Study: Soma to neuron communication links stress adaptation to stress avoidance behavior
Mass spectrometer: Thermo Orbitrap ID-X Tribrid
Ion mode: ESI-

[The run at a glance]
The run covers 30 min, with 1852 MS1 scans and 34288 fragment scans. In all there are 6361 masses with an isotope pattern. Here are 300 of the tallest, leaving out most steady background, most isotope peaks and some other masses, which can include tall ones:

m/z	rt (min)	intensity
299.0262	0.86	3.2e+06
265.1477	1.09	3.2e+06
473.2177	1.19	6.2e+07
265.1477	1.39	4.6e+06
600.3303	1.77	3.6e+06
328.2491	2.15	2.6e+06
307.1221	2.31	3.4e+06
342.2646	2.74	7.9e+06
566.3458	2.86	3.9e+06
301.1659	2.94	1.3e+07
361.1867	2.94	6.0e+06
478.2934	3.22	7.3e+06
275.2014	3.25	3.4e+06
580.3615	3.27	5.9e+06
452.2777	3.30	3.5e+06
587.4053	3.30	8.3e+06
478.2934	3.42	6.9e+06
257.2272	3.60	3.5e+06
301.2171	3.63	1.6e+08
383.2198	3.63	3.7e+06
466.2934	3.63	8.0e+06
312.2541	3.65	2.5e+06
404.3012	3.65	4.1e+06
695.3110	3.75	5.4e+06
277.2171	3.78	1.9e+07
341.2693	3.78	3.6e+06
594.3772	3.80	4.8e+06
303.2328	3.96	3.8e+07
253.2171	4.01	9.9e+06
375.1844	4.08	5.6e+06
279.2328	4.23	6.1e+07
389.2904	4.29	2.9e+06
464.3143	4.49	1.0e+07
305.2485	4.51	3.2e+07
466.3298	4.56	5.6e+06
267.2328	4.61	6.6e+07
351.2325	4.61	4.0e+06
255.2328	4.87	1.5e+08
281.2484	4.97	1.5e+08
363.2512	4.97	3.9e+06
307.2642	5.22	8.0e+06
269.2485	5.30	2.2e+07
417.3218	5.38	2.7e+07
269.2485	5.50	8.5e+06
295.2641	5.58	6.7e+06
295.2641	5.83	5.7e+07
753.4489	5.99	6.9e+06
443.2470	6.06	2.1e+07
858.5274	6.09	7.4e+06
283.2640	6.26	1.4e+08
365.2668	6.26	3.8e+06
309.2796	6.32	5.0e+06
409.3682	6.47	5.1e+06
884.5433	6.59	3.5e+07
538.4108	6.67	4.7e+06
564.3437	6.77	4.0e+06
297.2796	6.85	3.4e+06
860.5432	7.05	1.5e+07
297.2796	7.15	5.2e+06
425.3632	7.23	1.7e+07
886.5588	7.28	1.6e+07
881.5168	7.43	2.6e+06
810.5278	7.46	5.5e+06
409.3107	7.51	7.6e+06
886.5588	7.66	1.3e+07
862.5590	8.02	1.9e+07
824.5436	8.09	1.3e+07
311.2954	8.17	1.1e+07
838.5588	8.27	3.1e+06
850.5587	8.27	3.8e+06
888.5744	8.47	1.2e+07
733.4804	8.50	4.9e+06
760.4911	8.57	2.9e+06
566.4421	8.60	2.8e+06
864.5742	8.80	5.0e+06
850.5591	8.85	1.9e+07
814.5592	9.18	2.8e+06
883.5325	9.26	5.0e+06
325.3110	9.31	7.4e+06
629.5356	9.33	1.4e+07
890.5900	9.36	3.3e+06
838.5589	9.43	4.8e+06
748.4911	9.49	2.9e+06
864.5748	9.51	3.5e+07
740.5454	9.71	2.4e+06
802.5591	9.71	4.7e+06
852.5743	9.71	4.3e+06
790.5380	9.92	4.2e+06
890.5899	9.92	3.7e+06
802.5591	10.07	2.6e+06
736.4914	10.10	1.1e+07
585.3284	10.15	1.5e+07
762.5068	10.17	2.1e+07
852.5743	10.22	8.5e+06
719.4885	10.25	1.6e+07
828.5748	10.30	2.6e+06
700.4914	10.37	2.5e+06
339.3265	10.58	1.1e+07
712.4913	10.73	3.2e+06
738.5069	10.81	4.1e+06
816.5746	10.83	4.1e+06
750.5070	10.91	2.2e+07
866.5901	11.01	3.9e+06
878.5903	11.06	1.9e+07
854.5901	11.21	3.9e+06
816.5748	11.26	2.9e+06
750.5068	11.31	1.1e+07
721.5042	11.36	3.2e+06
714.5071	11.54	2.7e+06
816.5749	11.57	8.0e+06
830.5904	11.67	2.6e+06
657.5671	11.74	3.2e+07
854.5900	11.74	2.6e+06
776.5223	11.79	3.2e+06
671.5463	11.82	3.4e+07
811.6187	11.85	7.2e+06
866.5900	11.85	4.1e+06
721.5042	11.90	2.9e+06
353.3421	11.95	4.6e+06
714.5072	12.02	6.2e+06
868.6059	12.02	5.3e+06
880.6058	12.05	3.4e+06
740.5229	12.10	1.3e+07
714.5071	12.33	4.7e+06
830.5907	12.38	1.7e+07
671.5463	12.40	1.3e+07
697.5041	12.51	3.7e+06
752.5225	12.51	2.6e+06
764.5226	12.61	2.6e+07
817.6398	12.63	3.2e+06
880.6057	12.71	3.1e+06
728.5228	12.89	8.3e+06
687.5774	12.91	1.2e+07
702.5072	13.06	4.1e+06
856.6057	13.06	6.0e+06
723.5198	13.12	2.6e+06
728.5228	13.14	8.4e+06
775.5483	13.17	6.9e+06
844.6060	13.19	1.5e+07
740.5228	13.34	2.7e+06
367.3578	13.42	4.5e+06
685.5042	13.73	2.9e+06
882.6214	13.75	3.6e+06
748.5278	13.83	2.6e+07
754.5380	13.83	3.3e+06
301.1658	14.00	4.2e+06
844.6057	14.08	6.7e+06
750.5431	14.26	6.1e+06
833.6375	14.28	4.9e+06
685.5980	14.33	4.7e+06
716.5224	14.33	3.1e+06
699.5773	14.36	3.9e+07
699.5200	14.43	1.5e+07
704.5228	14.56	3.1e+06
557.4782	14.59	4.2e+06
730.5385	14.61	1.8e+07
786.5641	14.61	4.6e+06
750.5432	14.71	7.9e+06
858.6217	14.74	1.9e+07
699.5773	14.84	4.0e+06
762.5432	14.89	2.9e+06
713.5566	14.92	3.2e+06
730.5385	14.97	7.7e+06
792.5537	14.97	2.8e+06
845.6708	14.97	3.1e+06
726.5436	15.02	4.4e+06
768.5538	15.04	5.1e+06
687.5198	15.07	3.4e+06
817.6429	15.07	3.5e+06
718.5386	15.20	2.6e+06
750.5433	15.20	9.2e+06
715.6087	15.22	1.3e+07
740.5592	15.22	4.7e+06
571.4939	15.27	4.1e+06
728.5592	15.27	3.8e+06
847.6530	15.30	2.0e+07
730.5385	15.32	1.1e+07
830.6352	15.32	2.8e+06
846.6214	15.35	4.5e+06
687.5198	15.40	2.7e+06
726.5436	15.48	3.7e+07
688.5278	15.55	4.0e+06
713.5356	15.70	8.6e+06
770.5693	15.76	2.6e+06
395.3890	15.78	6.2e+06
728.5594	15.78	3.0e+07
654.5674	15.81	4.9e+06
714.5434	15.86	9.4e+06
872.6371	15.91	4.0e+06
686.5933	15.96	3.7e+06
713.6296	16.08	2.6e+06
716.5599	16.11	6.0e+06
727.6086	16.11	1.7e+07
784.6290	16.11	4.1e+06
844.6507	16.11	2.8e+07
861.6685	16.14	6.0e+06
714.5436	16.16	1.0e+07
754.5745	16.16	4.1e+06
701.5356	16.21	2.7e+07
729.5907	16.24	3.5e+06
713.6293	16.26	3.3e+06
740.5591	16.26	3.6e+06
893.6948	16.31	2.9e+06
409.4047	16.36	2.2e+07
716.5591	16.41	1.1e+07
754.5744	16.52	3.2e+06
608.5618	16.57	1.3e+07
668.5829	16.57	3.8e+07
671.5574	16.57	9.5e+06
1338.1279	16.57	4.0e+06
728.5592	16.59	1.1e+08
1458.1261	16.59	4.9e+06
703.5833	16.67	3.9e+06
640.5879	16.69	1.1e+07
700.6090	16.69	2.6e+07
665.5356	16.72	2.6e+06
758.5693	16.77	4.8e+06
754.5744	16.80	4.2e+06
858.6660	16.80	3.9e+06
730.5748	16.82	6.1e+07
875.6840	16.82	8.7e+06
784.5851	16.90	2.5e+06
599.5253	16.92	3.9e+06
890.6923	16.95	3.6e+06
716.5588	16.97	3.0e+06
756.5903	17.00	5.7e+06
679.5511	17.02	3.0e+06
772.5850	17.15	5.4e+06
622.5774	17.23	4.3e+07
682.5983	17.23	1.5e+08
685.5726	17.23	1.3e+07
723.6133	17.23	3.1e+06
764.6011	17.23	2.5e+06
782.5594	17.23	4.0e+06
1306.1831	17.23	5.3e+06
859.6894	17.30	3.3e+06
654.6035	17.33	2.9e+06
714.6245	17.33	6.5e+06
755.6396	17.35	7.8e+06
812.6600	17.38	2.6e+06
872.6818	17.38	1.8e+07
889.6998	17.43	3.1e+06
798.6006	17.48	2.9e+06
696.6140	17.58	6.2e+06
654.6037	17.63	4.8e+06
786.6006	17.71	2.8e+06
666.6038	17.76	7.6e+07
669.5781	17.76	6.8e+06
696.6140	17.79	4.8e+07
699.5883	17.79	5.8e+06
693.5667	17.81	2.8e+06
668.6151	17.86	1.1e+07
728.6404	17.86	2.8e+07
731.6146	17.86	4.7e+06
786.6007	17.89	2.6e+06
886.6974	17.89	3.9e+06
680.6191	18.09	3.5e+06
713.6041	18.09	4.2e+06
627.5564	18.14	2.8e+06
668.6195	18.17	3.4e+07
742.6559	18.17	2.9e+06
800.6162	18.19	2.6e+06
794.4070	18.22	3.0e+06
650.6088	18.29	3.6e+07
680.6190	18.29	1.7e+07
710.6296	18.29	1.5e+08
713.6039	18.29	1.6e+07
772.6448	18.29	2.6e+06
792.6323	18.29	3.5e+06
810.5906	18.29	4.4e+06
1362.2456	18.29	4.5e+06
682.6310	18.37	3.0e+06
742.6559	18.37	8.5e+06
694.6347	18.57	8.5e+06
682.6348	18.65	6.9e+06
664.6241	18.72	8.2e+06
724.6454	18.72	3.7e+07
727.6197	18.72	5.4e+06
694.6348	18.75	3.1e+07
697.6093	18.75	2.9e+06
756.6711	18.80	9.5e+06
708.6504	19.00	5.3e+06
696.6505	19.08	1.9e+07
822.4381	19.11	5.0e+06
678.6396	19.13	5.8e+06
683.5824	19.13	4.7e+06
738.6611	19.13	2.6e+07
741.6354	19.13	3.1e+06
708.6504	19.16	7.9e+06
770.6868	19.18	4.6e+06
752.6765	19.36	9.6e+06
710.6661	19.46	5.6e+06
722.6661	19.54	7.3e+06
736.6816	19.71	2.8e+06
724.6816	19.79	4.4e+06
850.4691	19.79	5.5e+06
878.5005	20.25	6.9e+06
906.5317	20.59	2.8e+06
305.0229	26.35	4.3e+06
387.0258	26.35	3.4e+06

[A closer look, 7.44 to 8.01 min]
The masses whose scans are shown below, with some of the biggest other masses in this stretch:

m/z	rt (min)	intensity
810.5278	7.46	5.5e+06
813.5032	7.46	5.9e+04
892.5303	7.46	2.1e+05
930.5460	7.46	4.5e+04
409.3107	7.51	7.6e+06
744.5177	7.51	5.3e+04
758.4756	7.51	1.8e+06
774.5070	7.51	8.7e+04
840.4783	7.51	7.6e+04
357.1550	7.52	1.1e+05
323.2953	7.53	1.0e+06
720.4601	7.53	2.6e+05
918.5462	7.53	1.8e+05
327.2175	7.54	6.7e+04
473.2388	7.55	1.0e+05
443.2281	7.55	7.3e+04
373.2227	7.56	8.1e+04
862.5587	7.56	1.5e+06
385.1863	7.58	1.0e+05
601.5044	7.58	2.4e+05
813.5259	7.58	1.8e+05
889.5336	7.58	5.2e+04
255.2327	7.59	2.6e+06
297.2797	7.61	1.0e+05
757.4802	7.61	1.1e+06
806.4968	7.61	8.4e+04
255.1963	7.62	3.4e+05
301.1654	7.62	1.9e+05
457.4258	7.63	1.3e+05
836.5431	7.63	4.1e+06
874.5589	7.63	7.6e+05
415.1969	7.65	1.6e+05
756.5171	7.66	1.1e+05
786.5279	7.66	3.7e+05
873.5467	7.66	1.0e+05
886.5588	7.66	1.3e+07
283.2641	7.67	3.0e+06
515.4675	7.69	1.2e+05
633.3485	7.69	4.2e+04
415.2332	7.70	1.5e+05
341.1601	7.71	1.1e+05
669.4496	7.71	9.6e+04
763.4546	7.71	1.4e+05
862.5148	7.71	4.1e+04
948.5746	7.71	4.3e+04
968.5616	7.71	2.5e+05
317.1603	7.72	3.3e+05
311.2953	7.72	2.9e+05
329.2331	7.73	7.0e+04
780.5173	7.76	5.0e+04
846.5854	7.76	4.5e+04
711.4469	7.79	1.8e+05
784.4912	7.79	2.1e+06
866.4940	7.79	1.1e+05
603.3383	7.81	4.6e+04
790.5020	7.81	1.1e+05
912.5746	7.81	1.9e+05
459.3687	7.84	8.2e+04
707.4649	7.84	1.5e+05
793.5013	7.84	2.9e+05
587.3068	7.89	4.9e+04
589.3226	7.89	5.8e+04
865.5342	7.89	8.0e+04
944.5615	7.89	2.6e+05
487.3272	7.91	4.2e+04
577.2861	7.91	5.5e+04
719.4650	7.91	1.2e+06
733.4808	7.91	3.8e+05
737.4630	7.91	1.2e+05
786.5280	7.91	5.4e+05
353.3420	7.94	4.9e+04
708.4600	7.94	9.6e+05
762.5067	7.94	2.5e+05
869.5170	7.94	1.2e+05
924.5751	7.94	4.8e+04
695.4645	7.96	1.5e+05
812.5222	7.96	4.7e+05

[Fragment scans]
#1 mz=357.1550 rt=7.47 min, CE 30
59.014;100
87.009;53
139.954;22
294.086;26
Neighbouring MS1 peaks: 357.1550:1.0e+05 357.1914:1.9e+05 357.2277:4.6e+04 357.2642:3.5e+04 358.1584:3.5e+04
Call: Ion formula probably C17H25O8-. The spectrum may be mixed.
Peaks: 59.014 C2H3O2-; 87.009 C3H3O3-

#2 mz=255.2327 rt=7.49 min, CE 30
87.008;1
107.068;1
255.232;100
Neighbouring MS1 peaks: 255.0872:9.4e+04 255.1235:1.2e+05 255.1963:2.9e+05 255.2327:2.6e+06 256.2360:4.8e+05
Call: Ion formula probably C16H31O2-. A better scan would help confirm this.

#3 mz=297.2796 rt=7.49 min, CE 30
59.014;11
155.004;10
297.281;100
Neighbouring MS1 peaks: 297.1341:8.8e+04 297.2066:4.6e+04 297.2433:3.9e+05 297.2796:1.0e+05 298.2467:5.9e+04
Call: Ion formula probably C19H37O2-. A better scan would help confirm this. The spectrum may be mixed.
Peaks: 59.014 C2H3O2-; 297.281 precursor

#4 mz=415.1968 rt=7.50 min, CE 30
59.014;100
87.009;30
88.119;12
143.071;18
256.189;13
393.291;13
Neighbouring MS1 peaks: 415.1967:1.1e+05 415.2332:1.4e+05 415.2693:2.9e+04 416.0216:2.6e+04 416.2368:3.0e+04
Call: Ion formula probably C20H31O9-. The spectrum may be mixed.
Peaks: 59.014 C2H3O2-; 87.009 C3H3O3-; 143.071 C7H11O3-

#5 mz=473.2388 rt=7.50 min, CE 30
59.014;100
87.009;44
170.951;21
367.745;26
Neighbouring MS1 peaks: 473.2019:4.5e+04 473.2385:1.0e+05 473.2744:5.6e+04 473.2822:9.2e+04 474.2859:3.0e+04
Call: Ion formula probably C23H37O10-. This ion alone may not settle the call. The spectrum may be mixed.
Peaks: 59.014 C2H3O2-; 87.009 C3H3O3-

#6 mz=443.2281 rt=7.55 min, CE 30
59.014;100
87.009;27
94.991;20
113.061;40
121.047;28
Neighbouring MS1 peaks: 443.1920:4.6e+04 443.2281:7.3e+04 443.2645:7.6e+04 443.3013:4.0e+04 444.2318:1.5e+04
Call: Ion formula probably C22H35O9-. This ion alone may not settle the call. The spectrum may be mixed.
Peaks: 59.014 C2H3O2-; 87.009 C3H3O3-; 113.061 C6H9O2-

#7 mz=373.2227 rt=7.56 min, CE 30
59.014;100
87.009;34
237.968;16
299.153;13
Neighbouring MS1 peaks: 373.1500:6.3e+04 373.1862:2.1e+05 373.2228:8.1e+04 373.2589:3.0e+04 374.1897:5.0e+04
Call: Ion formula probably C19H33O7-. The spectrum may be mixed.
Peaks: 59.014 C2H3O2-; 87.009 C3H3O3-

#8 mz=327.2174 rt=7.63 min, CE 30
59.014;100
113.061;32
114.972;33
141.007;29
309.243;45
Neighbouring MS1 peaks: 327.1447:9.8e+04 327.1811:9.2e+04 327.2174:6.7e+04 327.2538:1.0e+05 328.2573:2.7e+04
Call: Ion formula probably C18H31O5-. A better scan would help confirm this. The spectrum may be mixed.
Peaks: 59.014 C2H3O2-; 113.061 C6H9O2-

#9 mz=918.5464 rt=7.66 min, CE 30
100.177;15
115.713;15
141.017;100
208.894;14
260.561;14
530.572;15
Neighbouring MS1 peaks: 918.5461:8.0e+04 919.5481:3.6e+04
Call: Ion formula probably C50H81NO12P-. This ion alone may not settle the call. Some main peaks are unassigned, so the spectrum may be mixed.

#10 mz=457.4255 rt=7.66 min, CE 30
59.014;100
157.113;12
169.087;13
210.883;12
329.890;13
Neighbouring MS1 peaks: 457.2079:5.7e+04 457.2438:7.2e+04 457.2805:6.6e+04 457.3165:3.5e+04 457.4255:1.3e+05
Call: Ion formula probably C28H57O4-. The spectrum may be mixed.
Peaks: 59.014 C2H3O2-

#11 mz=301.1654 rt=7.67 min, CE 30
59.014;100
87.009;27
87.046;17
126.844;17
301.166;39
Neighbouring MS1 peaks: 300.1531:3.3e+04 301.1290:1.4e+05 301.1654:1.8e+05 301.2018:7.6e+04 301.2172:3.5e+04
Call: The ion is C15H25O6-.
Peaks: 59.014 C2H3O2-; 87.009 C3H3O3-; 87.046 C4H7O2-; 301.166 precursor

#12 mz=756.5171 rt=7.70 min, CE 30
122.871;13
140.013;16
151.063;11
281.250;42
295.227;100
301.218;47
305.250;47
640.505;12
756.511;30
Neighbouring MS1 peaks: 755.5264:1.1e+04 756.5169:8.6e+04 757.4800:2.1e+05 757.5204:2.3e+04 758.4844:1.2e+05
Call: Probably PE 36:3;O, C41H76NO9P, as [M-H]-.
Peaks: 151.063 C8H9NO2-•; 295.227 C18H31O3-; 756.511 precursor

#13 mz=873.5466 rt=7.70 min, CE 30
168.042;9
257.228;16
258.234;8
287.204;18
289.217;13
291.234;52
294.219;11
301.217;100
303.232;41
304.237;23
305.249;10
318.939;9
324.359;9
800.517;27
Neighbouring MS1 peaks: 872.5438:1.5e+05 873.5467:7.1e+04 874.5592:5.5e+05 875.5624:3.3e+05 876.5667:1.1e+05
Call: Probably PC 40:9, C48H78NO8P, as [M+HCOO]-. The selected precursor is its M+1 isotope peak.

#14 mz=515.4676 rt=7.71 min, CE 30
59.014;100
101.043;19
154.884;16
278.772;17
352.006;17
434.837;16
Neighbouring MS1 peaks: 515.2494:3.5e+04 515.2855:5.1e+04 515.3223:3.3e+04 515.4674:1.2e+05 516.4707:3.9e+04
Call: Formula candidates: C31H63O5-, score 0.23. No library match. The spectrum may be mixed.

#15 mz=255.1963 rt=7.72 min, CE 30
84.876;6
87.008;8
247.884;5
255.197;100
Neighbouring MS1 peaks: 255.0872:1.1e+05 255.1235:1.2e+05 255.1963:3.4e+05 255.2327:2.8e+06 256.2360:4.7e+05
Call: The ion is C15H27O3-. A better scan would help confirm this. The spectrum may be mixed.

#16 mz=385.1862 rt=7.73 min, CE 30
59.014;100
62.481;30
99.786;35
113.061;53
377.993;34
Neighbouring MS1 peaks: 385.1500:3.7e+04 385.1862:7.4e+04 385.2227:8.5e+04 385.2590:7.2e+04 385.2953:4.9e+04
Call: The ion is C19H29O8-. The spectrum may be mixed.
Peaks: 59.014 C2H3O2-; 113.061 C6H9O2-

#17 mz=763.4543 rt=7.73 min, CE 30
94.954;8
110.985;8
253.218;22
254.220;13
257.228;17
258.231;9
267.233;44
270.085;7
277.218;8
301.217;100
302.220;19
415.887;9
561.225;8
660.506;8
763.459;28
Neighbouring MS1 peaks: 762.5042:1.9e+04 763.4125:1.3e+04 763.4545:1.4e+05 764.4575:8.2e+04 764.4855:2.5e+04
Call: Ion formula probably C42H68O10P-.
Peaks: 94.954 O4P-; 110.985 CH4O4P-; 253.218 C16H29O2-; 267.233 C17H31O2-; 277.218 C18H29O2-; 301.217 C20H29O2-; 763.459 precursor

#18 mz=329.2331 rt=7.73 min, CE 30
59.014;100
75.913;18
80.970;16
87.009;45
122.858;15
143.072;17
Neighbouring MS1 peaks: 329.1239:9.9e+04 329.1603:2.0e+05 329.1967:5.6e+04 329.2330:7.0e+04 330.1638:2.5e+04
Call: Ion formula probably C18H33O5-. The spectrum may be mixed.
Peaks: 59.014 C2H3O2-; 87.009 C3H3O3-; 143.072 C7H11O3- (C11H22O2 lost)

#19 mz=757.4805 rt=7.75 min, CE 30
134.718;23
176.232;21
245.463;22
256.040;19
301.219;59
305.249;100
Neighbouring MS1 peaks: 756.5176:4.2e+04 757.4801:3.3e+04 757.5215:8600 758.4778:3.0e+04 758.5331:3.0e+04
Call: Ion formula probably C44H70O8P-.

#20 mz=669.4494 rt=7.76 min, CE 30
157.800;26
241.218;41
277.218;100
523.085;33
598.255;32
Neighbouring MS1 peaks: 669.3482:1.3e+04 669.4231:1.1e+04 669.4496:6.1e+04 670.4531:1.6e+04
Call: Likely formula C37H67O8P ([M-H]-, ion C37H66O8P-).

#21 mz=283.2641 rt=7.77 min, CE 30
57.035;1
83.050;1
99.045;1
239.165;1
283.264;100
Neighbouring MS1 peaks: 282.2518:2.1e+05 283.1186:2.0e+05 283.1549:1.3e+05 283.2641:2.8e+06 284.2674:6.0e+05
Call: Likely formula C18H36O2 ([M-H]-, ion C18H35O2-).
Peaks: 57.035 C3H5O-; 83.050 C5H7O-; 99.045 C5H7O2- (C13H28 lost); 283.264 precursor

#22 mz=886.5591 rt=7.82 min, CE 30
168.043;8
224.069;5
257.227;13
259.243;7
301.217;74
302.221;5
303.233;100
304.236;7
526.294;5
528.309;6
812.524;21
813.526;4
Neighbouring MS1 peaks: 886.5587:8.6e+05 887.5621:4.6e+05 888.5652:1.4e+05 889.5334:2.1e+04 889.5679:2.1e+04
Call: Lipid: PC 20:4_20:5 (C48H78NO8P, [M+CH3COO]-).
Peaks: 168.043 C4H11NO4P-; 224.069 C7H15NO5P-; 257.227 C19H29-; 259.243 C19H31-; 301.217 C20H29O2-; 303.233 C20H31O2-; 526.294 C27H45NO7P-; 528.309 C27H47NO7P-; 812.524 C47H75NO8P- (C3H6O2 lost)

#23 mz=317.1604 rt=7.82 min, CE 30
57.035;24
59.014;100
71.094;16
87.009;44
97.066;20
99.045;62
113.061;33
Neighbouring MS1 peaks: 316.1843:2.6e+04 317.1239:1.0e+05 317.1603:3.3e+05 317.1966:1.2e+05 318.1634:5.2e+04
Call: The ion is C15H25O7-.
Peaks: 57.035 C3H5O-; 59.014 C2H3O2-; 87.009 C3H3O3-; 97.066 C6H9O-; 99.045 C5H7O2-; 113.061 C6H9O2-

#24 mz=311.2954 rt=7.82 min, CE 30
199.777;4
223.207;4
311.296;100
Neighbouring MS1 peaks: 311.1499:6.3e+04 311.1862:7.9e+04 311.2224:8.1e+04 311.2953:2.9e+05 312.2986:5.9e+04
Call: The ion is C20H39O2-. A better scan would help confirm this. The spectrum may be mixed.
Peaks: 223.207 C15H27O- (C5H12O lost); 311.296 precursor
Ranked candidates for C20H40O2 [M-H]-: phytanate, CC(C)CCCC(C)CCCC(C)CCCC(C)CC(=O)O, p=0.21; none of these, p=0.79

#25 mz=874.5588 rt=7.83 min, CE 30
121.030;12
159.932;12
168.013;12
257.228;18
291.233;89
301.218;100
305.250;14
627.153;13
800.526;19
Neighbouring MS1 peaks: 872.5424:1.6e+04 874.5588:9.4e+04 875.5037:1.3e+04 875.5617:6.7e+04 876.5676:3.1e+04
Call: Level 3: PC 19:3_20:5 | C47H78NO8P | [M+CH3COO]-.
Peaks: 121.030 C7H5O2-; 257.228 C19H29-; 291.233 C19H31O2-; 301.218 C20H29O2-; 800.526 C46H75NO8P- (C3H6O2 lost)

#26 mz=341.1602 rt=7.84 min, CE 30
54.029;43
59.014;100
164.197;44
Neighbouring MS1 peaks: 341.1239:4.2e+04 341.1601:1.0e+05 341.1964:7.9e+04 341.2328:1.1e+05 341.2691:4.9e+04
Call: Ion formula probably C17H25O7-. The spectrum may be mixed.
Peaks: 59.014 C2H3O2-

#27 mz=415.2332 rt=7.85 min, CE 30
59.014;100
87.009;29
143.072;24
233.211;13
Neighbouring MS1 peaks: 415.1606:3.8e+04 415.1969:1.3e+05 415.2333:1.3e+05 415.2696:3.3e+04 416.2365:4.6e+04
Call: The ion is C21H35O8-.
Peaks: 59.014 C2H3O2-; 87.009 C3H3O3-; 143.072 C7H11O3-; 233.211 C13H29O3- (C8H6O5 lost)

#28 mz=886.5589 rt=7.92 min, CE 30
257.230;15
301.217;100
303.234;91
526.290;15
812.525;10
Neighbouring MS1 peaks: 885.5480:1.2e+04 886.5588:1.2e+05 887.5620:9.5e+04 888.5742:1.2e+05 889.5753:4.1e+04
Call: Fragments are those of a phosphatidylcholine. Mass fits PC 20:4_20:5, C48H78NO8P, as [M+CH3COO]-. Chain lengths come from the fragments; sn-positions and double-bond positions are open.
Peaks: 301.217 C20H29O2-; 303.234 C20H31O2-; 812.525 C47H75NO8P- (C3H6O2 lost)

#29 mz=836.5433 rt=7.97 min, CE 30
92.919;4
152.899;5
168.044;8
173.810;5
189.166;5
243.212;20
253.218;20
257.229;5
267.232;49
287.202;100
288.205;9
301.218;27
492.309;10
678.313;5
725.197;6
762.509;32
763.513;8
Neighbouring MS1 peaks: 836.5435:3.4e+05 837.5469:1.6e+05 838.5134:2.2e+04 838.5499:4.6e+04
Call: Level 3: PC 36:6 | C44H76NO8P | [M+CH3COO]-. Sum composition; the individual chains are not resolved.
Peaks: 168.044 C4H11NO4P-; 189.166 C14H21-; 243.212 C18H27-; 253.218 C16H29O2-; 267.232 C17H31O2-; 287.202 C19H27O2-; 301.218 C20H29O2-; 492.309 C24H47NO7P-; 762.509 C43H73NO8P- (C3H6O2 lost)

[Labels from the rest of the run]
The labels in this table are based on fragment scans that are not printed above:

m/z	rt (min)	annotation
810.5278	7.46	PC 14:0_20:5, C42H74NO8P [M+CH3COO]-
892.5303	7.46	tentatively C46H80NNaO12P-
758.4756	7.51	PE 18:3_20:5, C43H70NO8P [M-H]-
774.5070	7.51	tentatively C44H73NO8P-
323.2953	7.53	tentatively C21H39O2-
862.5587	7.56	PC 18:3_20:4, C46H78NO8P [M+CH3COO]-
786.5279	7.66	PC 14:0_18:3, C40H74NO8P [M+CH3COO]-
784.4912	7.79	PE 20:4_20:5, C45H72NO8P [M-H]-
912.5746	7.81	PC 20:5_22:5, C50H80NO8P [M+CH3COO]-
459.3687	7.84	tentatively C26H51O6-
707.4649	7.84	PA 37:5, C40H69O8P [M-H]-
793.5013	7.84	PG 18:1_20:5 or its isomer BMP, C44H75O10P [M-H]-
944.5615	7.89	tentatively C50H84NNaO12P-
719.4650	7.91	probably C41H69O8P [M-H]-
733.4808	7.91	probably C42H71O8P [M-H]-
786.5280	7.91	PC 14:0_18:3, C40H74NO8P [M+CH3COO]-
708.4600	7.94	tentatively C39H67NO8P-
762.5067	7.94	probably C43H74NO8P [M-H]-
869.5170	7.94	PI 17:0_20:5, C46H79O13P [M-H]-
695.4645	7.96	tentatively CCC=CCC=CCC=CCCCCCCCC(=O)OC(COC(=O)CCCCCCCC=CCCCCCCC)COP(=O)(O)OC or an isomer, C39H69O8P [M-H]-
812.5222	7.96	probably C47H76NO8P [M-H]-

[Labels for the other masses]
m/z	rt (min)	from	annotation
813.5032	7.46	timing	probably [M+NO3]- of the molecule that gives 810.5278 (PC 14:0_20:5)
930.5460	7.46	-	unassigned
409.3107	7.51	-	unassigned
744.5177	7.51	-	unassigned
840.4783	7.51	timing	probably [M-H+CH3COONa]- of the molecule that gives 758.4756 (PE 18:3_20:5)
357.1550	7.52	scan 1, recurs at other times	tentatively C17H25O8- (the spectrum may be mixed) (perhaps background, or a peak's tail)
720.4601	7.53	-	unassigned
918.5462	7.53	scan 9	tentatively C50H81NO12P- (the spectrum may be mixed)
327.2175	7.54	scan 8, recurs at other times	tentatively C18H31O5- (the spectrum may be mixed) (perhaps background, or a peak's tail)
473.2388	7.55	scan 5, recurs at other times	tentatively C23H37O10- (the spectrum may be mixed) (perhaps background, or a peak's tail)
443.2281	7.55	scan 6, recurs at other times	tentatively C22H35O9- (the spectrum may be mixed) (perhaps background, or a peak's tail)
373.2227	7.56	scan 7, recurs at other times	tentatively C19H33O7- (the spectrum may be mixed) (perhaps background, or a peak's tail)
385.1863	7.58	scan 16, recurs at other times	C19H29O8- (the spectrum may be mixed) (perhaps background, or a peak's tail)
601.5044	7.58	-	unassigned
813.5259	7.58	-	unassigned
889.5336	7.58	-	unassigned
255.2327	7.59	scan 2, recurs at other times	tentatively C16H31O2- (perhaps background, or a peak's tail)
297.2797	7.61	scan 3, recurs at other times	tentatively C19H37O2- (the spectrum may be mixed) (perhaps background, or a peak's tail)
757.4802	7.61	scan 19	tentatively C44H70O8P-
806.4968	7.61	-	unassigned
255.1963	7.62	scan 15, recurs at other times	probably C15H27O3- (the spectrum may be mixed) (perhaps background, or a peak's tail)
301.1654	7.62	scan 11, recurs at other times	C15H25O6- (perhaps background, or a peak's tail)
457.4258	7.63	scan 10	tentatively C28H57O4- (the spectrum may be mixed)
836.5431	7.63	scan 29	PC 36:6, C44H76NO8P [M+CH3COO]-
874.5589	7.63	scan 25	PC 19:3_20:5, C47H78NO8P [M+CH3COO]-
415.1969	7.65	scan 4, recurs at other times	tentatively C20H31O9- (the spectrum may be mixed) (perhaps background, or a peak's tail)
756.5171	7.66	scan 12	likely PE 36:3;O, C41H76NO9P [M-H]-
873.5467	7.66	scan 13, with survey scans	probably an isotope peak of 872.5435
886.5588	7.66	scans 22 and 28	PC 20:4_20:5, C48H78NO8P [M+CH3COO]-
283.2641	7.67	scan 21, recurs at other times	probably C18H36O2 [M-H]- (perhaps background, or a peak's tail)
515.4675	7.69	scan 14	unassigned
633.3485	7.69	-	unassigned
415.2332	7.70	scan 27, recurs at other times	C21H35O8- (perhaps background, or a peak's tail)
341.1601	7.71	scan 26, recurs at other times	tentatively C17H25O7- (the spectrum may be mixed) (perhaps background, or a peak's tail)
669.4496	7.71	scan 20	probably C37H67O8P [M-H]-
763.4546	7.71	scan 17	tentatively C42H68O10P-
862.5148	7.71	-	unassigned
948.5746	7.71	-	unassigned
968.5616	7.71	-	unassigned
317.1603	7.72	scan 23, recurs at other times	C15H25O7- (perhaps background, or a peak's tail)
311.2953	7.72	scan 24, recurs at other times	probably C20H39O2- (the spectrum may be mixed) (perhaps background, or a peak's tail)
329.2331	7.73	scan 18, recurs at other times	tentatively C18H33O5- (the spectrum may be mixed) (perhaps background, or a peak's tail)
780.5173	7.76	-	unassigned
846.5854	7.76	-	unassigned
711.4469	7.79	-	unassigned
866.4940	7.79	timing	probably [M-H+CH3COONa]- of the molecule that gives 784.4912 (PE 20:4_20:5)
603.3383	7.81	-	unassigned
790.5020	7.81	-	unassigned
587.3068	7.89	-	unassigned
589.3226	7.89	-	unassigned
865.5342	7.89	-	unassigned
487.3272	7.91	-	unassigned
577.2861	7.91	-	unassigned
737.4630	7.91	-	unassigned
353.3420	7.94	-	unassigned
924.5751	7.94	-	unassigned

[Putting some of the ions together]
- At 7.46 min, 2 masses probably come from one molecule, PC 14:0_20:5 (C42H74NO8P): 810.5278 [M+CH3COO]- and 813.5032 [M+NO3]-.
- At 7.51 min, 2 masses probably come from one molecule, PE 18:3_20:5 (C43H70NO8P): 758.4756 [M-H]- and 840.4783 [M-H+CH3COONa]-.
- At 7.79 min, 2 masses probably come from one molecule, PE 20:4_20:5 (C45H72NO8P): 784.4912 [M-H]- and 866.4940 [M-H+CH3COONa]-.